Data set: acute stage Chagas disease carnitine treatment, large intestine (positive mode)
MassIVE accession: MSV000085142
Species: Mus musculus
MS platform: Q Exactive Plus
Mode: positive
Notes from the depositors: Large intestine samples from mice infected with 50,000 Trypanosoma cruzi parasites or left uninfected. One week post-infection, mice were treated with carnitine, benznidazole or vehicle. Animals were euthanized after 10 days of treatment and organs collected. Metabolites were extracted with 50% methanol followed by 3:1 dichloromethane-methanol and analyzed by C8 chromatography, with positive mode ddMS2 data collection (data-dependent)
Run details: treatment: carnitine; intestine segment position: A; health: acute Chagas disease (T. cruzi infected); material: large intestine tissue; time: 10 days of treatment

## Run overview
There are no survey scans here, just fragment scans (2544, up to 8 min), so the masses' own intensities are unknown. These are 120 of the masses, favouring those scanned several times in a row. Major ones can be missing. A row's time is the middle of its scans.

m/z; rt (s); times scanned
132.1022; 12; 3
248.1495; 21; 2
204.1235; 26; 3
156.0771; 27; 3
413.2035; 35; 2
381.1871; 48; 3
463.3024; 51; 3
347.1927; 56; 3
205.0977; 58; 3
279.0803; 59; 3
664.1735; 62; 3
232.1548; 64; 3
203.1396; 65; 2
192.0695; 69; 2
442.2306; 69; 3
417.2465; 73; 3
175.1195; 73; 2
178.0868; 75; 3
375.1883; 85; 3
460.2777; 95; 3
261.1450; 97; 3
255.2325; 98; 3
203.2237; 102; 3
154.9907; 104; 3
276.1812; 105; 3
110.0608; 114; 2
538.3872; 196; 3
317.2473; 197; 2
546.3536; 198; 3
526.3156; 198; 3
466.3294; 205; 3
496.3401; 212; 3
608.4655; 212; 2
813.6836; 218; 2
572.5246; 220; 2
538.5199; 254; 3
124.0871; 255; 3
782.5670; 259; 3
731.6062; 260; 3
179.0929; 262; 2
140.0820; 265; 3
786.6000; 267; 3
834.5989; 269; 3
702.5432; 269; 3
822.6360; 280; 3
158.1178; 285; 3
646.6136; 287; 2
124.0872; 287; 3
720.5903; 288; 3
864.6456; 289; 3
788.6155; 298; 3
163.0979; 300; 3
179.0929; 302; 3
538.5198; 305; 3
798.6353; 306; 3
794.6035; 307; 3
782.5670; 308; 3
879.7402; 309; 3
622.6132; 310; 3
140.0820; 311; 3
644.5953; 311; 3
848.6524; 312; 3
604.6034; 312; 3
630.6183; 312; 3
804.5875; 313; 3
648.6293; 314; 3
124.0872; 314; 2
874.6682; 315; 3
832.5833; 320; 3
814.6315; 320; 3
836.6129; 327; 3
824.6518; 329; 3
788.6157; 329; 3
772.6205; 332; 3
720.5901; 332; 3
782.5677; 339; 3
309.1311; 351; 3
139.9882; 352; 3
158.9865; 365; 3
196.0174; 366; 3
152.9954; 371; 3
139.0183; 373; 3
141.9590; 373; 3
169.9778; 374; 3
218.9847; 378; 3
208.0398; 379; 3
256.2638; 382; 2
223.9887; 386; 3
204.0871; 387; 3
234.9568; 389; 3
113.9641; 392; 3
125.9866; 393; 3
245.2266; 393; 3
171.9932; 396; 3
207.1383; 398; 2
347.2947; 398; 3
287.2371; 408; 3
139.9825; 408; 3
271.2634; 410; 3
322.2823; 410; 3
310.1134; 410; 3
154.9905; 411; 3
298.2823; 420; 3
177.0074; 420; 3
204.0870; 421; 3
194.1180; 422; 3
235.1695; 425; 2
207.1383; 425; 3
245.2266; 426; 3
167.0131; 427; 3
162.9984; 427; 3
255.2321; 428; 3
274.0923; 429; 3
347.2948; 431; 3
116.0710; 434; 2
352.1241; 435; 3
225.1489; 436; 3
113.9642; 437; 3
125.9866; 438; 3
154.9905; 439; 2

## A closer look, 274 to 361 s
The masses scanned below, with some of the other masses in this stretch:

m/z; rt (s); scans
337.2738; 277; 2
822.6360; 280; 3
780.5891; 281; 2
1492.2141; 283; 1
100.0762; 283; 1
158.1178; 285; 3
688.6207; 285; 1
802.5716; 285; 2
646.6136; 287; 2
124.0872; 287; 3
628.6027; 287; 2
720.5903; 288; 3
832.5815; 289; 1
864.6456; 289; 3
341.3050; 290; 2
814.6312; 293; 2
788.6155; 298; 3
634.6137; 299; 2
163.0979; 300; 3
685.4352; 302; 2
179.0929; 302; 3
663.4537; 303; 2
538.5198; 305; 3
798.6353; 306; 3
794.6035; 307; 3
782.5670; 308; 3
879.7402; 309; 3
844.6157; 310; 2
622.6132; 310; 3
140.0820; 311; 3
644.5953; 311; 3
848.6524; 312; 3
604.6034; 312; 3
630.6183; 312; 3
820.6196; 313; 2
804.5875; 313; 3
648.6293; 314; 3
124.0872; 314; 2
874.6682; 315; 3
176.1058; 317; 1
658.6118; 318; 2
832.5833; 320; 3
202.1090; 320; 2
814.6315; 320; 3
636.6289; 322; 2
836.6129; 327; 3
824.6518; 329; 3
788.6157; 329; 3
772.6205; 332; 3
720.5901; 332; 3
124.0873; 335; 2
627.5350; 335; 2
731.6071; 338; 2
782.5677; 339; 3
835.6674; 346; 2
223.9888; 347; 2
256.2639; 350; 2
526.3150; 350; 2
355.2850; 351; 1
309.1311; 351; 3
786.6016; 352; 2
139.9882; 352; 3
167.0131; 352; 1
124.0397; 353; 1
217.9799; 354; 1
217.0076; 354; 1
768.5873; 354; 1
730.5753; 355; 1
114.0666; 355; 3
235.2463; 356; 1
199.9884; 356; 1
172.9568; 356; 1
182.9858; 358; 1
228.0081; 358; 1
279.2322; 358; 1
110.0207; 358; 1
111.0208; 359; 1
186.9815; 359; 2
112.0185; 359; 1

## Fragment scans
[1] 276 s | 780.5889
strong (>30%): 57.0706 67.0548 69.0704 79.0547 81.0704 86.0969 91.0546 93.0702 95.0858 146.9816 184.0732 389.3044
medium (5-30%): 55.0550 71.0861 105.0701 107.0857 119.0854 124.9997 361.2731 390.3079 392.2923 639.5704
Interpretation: Best ion formula, uncertain: C45H83NO7P+. Confidence 0.88. Likely class: Glycerophospholipids.
Peak formulas, by exact mass: 55.0550 C4H7+; 57.0706 C4H9+; 67.0548 C5H7+; 69.0704 C5H9+; 71.0861 C5H11+; 79.0547 C6H7+; 81.0704 C6H9+; 86.0969 C5H12N+; 91.0546 C7H7+; 93.0702 C7H9+; 95.0858 C7H11+; 105.0701 C8H9+; 107.0857 C8H11+; 119.0854 C9H11+; 124.9997 C2H6O4P+; 184.0732 C5H15NO4P+; 361.2731 C23H37O3+; 389.3044 C25H41O3+; 392.2923 C20H43NO4P+; 639.5704 C43H75O3+

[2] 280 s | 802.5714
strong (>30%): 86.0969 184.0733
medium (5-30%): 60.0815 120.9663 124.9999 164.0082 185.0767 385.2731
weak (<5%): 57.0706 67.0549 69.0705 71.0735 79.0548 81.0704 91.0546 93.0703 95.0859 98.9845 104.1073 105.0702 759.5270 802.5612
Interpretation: Best ion formula, uncertain: C45H82NNaO7P+. Another ion of the same compound would help confirm this. Confidence 0.69.
Peak formulas, by exact mass: 60.0815 C3H10N+; 67.0549 C5H7+; 79.0548 C6H7+; 86.0969 C5H12N+; 91.0546 C7H7+; 164.0082 C2H8NNaO4P+

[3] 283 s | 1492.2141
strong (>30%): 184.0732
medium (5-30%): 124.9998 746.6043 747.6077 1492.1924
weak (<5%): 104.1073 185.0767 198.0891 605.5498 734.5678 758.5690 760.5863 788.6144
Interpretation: A weak lead: PC O-34:1, C42H84NO7P, [2M+H]+. Another ion of the same compound would help confirm this. Confidence 0.52.
Peak formulas, by exact mass: 124.9998 C2H6O4P+; 184.0732 C5H15NO4P+; 1492.1924 C84H169N2O14P2+ precursor

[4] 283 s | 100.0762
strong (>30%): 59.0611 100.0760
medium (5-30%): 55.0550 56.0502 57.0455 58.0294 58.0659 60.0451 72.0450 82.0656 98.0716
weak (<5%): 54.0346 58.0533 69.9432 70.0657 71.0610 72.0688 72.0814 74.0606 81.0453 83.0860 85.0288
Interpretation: Composition C5H10NO+; not identified further.

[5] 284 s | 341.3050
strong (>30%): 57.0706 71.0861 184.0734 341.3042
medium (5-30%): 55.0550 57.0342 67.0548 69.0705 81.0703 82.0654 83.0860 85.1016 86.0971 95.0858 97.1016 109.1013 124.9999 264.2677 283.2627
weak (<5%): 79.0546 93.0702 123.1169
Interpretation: By mass alone: 109.1013 C8H13+, 97.1016 C7H13+, 95.0858 C7H11+, 93.0702 C7H9+, 86.0971 C5H12N+, 85.1016 C6H13+, 83.0860 C6H11+, 82.0654 C5H8N+, 81.0703 C6H9+, 79.0546 C6H7+, 71.0861 C5H11+, 69.0705 C5H9+, 67.0548 C5H7+, 57.0706 C4H9+, 57.0342 C3H5O+, 55.0550 C4H7+.

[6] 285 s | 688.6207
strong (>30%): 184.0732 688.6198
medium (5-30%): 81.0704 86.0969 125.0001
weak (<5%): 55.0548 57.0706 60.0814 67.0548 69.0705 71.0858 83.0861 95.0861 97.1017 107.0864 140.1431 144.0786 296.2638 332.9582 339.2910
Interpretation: By mass alone: 95.0861 C7H11+, 86.0969 C5H12N+, 81.0704 C6H9+, 69.0705 C5H9+, 67.0548 C5H7+, 60.0814 C3H10N+, 57.0706 C4H9+.

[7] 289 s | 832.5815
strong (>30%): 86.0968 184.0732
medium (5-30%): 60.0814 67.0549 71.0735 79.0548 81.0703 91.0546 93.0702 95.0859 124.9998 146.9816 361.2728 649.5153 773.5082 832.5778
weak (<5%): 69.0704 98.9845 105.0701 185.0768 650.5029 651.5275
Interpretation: Best ion formula, uncertain: C46H84NNaO8P+. Confidence 0.57.
Peak formulas, by exact mass: 60.0814 C3H10N+; 67.0549 C5H7+; 69.0704 C5H9+; 79.0548 C6H7+; 81.0703 C6H9+; 86.0968 C5H12N+; 91.0546 C7H7+; 93.0702 C7H9+; 95.0859 C7H11+; 105.0701 C8H9+; 146.9816 C2H5NaO4P+; 773.5082 C43H75NaO8P+; 832.5778 C46H84NNaO8P+ precursor

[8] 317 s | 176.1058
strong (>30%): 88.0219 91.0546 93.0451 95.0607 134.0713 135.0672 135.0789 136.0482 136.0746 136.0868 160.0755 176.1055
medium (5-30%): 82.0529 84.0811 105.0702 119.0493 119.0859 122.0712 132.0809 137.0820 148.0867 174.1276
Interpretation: By mass alone: 148.0867 C8H10N3+, 136.0868 C7H10N3+, 134.0713 C7H8N3+, 132.0809 C9H10N+, 122.0712 C6H8N3+, 119.0859 C9H11+, 105.0702 C8H9+, 91.0546 C7H7+, 84.0811 C5H10N+.

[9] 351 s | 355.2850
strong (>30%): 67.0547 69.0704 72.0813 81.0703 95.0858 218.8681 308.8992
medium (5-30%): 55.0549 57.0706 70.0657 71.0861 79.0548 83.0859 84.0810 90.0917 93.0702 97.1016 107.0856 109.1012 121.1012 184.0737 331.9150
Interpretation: By mass alone: 121.1012 C9H13+, 109.1012 C8H13+, 107.0856 C8H11+, 97.1016 C7H13+, 95.0858 C7H11+, 93.0702 C7H9+, 90.0917 C4H12NO+, 84.0810 C5H10N+, 83.0859 C6H11+, 81.0703 C6H9+, 79.0548 C6H7+, 72.0813 C4H10N+, 71.0861 C5H11+, 70.0657 C4H8N+, 69.0704 C5H9+, 67.0547 C5H7+, 57.0706 C4H9+, 55.0549 C4H7+.

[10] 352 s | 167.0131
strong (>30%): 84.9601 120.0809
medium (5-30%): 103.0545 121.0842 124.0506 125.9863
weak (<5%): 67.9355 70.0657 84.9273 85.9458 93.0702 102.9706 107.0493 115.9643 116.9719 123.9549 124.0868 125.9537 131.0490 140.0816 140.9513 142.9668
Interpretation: Likely inorganic or metal-containing ion. A better scan would help confirm this. Confidence 0.77.

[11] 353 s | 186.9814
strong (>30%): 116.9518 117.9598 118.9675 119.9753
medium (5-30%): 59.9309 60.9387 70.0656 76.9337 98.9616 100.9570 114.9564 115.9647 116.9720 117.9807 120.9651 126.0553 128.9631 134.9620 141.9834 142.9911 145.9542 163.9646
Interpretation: Likely inorganic or metal-containing ion. Confidence 0.80.

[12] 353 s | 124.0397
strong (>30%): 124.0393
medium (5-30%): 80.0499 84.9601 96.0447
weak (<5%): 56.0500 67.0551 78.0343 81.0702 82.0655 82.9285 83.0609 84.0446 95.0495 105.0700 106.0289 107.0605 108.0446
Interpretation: [M+H]+ of C6H5NO2; a weak lead is nicotinic acid, O=C(O)c1cccnc1 or something close to it. Confidence 0.69. Likely class: Pyridines and derivatives.
Chance of each structure for C6H5NO2 [M+H]+: nicotinic acid, O=C(O)c1cccnc1 0.43; none of these 0.57
Peak formulas, by exact mass: 78.0343 C5H4N+; 80.0499 C5H6N+; 96.0447 C5H6NO+; 106.0289 C6H4NO+; 124.0393 C6H6NO2+ precursor

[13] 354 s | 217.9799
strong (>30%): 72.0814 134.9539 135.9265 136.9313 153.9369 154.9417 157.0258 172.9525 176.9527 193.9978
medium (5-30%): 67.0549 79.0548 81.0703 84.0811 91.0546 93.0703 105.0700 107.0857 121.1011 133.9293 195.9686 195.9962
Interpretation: Unassigned.

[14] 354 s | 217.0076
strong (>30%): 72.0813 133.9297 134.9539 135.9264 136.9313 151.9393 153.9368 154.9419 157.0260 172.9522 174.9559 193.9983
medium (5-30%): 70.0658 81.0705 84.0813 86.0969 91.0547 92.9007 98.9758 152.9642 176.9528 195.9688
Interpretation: Likely inorganic or metal-containing ion. A better scan would help confirm this. Confidence 0.78.

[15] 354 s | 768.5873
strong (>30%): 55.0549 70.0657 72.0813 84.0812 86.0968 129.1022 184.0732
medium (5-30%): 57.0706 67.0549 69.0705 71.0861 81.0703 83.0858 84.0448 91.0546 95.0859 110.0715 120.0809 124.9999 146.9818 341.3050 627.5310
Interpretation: Best ion formula, uncertain: C44H83NO7P+. Confidence 0.81. Likely class: Glycerophospholipids. A better scan would help confirm this.
Peak formulas, by exact mass: 55.0549 C4H7+; 57.0706 C4H9+; 67.0549 C5H7+; 69.0705 C5H9+; 70.0657 C4H8N+; 71.0861 C5H11+; 72.0813 C4H10N+; 81.0703 C6H9+; 83.0858 C6H11+; 84.0448 C4H6NO+; 84.0812 C5H10N+; 86.0968 C5H12N+; 91.0546 C7H7+; 95.0859 C7H11+; 120.0809 C8H10N+; 124.9999 C2H6O4P+; 184.0732 C5H15NO4P+; 341.3050 C21H41O3+

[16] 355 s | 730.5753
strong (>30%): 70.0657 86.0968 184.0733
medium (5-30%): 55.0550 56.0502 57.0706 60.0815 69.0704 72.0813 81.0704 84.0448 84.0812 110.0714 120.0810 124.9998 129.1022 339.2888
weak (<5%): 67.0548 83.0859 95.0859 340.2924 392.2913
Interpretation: Composition C41H81NO7P+; not identified further. Confidence 0.92. Likely class: Glycerophospholipids. A better scan would help confirm this.
Peak formulas, by exact mass: 55.0550 C4H7+; 56.0502 C3H6N+; 57.0706 C4H9+; 60.0815 C3H10N+; 67.0548 C5H7+; 69.0704 C5H9+; 70.0657 C4H8N+; 72.0813 C4H10N+; 81.0704 C6H9+; 84.0448 C4H6NO+; 84.0812 C5H10N+; 86.0968 C5H12N+; 95.0859 C7H11+; 120.0810 C8H10N+; 124.9998 C2H6O4P+; 184.0733 C5H15NO4P+; 339.2888 C21H39O3+; 392.2913 C20H43NO4P+

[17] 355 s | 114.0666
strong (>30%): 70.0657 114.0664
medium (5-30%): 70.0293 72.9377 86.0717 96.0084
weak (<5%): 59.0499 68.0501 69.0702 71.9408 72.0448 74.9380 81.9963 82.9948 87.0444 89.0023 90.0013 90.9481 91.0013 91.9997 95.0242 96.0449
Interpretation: Composition C4H8N3O+; not identified further.

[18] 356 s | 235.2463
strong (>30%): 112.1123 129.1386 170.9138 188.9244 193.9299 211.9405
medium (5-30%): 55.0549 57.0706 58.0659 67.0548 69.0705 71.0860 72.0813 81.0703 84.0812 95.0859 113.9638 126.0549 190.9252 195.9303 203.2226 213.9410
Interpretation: Unassigned.

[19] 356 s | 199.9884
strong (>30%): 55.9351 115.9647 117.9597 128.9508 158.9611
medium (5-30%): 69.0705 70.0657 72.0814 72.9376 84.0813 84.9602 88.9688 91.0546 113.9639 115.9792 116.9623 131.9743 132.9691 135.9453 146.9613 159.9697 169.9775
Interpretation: Likely inorganic or metal-containing ion. Confidence 0.80.

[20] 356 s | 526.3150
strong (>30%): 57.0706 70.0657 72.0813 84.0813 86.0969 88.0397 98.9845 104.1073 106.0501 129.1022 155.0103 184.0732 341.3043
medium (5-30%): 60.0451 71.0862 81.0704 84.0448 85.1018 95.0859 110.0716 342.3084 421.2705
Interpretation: A weak lead: LPS 18:0, C24H48NO9P, [M+H]+. Confidence 0.58.
Peak formulas, by exact mass: 57.0706 C4H9+; 60.0451 C2H6NO+; 70.0657 C4H8N+; 71.0862 C5H11+; 72.0813 C4H10N+; 81.0704 C6H9+; 84.0448 C4H6NO+; 84.0813 C5H10N+; 85.1018 C6H13+; 86.0969 C5H12N+; 88.0397 C3H6NO2+; 95.0859 C7H11+; 98.9845 H4O4P+; 104.1073 C5H14NO+; 106.0501 C3H8NO3+; 155.0103 C3H8O5P+; 184.0732 C5H15NO4P+; 341.3043 C21H41O3+; 421.2705 C21H42O6P+

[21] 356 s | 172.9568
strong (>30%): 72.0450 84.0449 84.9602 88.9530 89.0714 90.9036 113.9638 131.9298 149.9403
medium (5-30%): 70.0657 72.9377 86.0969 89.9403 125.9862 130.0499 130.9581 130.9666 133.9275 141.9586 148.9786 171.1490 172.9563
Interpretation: Likely inorganic or metal-containing ion. Confidence 0.80.

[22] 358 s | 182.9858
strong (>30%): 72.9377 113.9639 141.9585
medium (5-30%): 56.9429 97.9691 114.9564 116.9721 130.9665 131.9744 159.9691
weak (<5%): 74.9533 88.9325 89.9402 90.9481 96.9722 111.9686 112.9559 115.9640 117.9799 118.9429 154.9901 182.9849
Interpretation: Likely inorganic or metal-containing ion. Confidence 0.80.

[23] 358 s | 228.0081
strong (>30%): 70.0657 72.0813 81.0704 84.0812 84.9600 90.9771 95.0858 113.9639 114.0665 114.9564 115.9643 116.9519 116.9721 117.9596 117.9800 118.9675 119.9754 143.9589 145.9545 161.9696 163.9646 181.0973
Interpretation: Likely inorganic or metal-containing ion. Confidence 0.80.

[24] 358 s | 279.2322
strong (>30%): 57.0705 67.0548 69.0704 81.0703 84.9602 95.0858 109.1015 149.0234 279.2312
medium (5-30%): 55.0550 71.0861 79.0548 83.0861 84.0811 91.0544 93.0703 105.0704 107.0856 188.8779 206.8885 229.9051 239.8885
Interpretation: By mass alone: 109.1015 C8H13+, 107.0856 C8H11+, 105.0704 C8H9+, 95.0858 C7H11+, 93.0703 C7H9+, 91.0544 C7H7+, 83.0861 C6H11+, 81.0703 C6H9+, 79.0548 C6H7+, 71.0861 C5H11+, 69.0704 C5H9+, 67.0548 C5H7+, 57.0705 C4H9+, 55.0550 C4H7+.

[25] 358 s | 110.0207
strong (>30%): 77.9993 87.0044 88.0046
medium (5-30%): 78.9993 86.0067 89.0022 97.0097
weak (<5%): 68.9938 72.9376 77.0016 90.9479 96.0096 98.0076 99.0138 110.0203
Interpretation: Likely inorganic or metal-containing ion. A better scan would help confirm this. Confidence 0.89.

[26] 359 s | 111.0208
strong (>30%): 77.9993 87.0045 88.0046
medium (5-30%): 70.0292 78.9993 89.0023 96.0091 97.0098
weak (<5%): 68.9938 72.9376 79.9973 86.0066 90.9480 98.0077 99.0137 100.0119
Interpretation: By mass alone: 96.0091 C4H2NO2+.

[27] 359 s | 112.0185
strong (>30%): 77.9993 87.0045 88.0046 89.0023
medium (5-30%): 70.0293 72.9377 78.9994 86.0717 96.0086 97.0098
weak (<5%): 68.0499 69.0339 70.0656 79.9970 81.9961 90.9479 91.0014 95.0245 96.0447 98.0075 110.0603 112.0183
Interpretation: No confident match or formula.

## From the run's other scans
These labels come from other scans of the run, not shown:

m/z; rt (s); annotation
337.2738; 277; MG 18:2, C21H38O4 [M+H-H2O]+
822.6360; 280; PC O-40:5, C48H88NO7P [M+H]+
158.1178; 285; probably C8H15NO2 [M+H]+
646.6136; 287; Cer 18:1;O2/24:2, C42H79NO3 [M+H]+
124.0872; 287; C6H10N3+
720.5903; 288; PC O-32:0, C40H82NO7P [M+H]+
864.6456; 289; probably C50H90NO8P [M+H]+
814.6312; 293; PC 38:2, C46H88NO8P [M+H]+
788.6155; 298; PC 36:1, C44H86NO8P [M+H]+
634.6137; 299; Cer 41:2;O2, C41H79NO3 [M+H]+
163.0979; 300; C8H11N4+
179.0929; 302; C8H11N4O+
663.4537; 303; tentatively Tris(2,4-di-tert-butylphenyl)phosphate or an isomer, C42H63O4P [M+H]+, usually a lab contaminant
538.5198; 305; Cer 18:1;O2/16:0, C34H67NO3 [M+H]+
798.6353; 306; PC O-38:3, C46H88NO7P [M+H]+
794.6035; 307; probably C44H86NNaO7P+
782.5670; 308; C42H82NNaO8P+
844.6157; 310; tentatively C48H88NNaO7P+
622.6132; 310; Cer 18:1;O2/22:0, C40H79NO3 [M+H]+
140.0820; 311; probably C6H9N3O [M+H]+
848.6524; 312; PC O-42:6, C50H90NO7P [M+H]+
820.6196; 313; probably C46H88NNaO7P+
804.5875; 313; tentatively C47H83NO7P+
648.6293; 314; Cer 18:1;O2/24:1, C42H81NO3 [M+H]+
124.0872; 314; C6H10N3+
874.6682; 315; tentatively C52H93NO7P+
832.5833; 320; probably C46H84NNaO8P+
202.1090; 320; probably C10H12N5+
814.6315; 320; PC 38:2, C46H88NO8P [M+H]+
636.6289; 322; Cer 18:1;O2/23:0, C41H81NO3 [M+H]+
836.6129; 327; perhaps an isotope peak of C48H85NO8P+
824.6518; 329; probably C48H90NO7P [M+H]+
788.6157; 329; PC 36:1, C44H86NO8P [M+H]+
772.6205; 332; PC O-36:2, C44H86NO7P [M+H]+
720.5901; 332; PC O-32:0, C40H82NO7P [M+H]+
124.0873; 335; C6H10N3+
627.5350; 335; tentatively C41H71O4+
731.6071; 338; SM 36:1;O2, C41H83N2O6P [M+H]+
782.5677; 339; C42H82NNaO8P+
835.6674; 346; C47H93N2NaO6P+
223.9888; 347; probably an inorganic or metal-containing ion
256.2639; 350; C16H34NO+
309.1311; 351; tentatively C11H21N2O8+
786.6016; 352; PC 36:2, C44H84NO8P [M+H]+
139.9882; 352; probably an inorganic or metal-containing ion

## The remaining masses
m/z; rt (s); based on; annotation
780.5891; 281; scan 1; tentatively C45H83NO7P+
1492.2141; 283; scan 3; tentatively PC O-34:1, C42H84NO7P [2M+H]+
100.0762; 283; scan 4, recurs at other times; probably C5H10NO+ (perhaps background, or a peak's tail)
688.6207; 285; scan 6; unknown
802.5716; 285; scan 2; tentatively C45H82NNaO7P+
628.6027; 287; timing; probably [M+H-H2O]+ of the molecule that gives 646.6136 (Cer 18:1;O2/24:2)
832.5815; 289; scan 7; tentatively C46H84NNaO8P+
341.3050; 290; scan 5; unknown
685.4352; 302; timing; probably [M+Na]+ of the molecule that gives 663.4537 (tentatively Tris(2,4-di-tert-butylphenyl)phosphate or an isomer), usually a lab contaminant
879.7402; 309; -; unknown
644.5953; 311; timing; probably [M+Na]+ of the molecule that gives 622.6132 (Cer 18:1;O2/22:0)
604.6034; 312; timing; probably [M+H-H2O]+ of the molecule that gives 622.6132 (Cer 18:1;O2/22:0)
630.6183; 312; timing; probably [M+H-H2O]+ of the molecule that gives 648.6293 (Cer 18:1;O2/24:1)
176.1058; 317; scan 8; unknown
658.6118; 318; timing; probably [M+Na]+ of the molecule that gives 636.6289 (Cer 18:1;O2/23:0)
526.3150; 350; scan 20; tentatively LPS 18:0, C24H48NO9P [M+H]+
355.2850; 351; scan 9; unknown
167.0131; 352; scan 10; probably an inorganic or metal-containing ion
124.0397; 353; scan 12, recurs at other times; tentatively nicotinic acid or an isomer, C6H5NO2 [M+H]+ (perhaps background, or a peak's tail)
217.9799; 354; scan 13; unknown
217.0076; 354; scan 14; probably an inorganic or metal-containing ion
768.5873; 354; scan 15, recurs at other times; tentatively C44H83NO7P+ (perhaps background, or a peak's tail)
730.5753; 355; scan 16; probably C41H81NO7P+
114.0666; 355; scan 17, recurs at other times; probably C4H8N3O+ (perhaps background, or a peak's tail)
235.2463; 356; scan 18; unknown
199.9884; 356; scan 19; probably an inorganic or metal-containing ion
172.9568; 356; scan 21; probably an inorganic or metal-containing ion
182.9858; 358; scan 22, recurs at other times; probably an inorganic or metal-containing ion (perhaps background, or a peak's tail)
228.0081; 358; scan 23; probably an inorganic or metal-containing ion
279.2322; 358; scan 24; unknown
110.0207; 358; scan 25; probably an inorganic or metal-containing ion
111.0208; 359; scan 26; unknown
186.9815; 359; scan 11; probably an inorganic or metal-containing ion
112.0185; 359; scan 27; unknown

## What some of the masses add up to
- At 287 s, 2 masses probably come from one molecule, Cer 18:1;O2/24:2 (C42H79NO3): 646.6136 [M+H]+ and 628.6027 [M+H-H2O]+.
- At 303 s, 2 masses probably come from one molecule, tentatively Tris(2,4-di-tert-butylphenyl)phosphate or an isomer (C42H63O4P), usually a lab contaminant: 663.4537 [M+H]+ and 685.4352 [M+Na]+.
- At 310 s, 3 masses probably come from one molecule, Cer 18:1;O2/22:0 (C40H79NO3): 622.6132 [M+H]+, 644.5953 [M+Na]+ and 604.6034 [M+H-H2O]+.
- At 314 s, 2 masses probably come from one molecule, Cer 18:1;O2/24:1 (C42H81NO3): 648.6293 [M+H]+ and 630.6183 [M+H-H2O]+.
- At 322 s, 2 masses probably come from one molecule, Cer 18:1;O2/23:0 (C41H81NO3): 636.6289 [M+H]+ and 658.6118 [M+Na]+.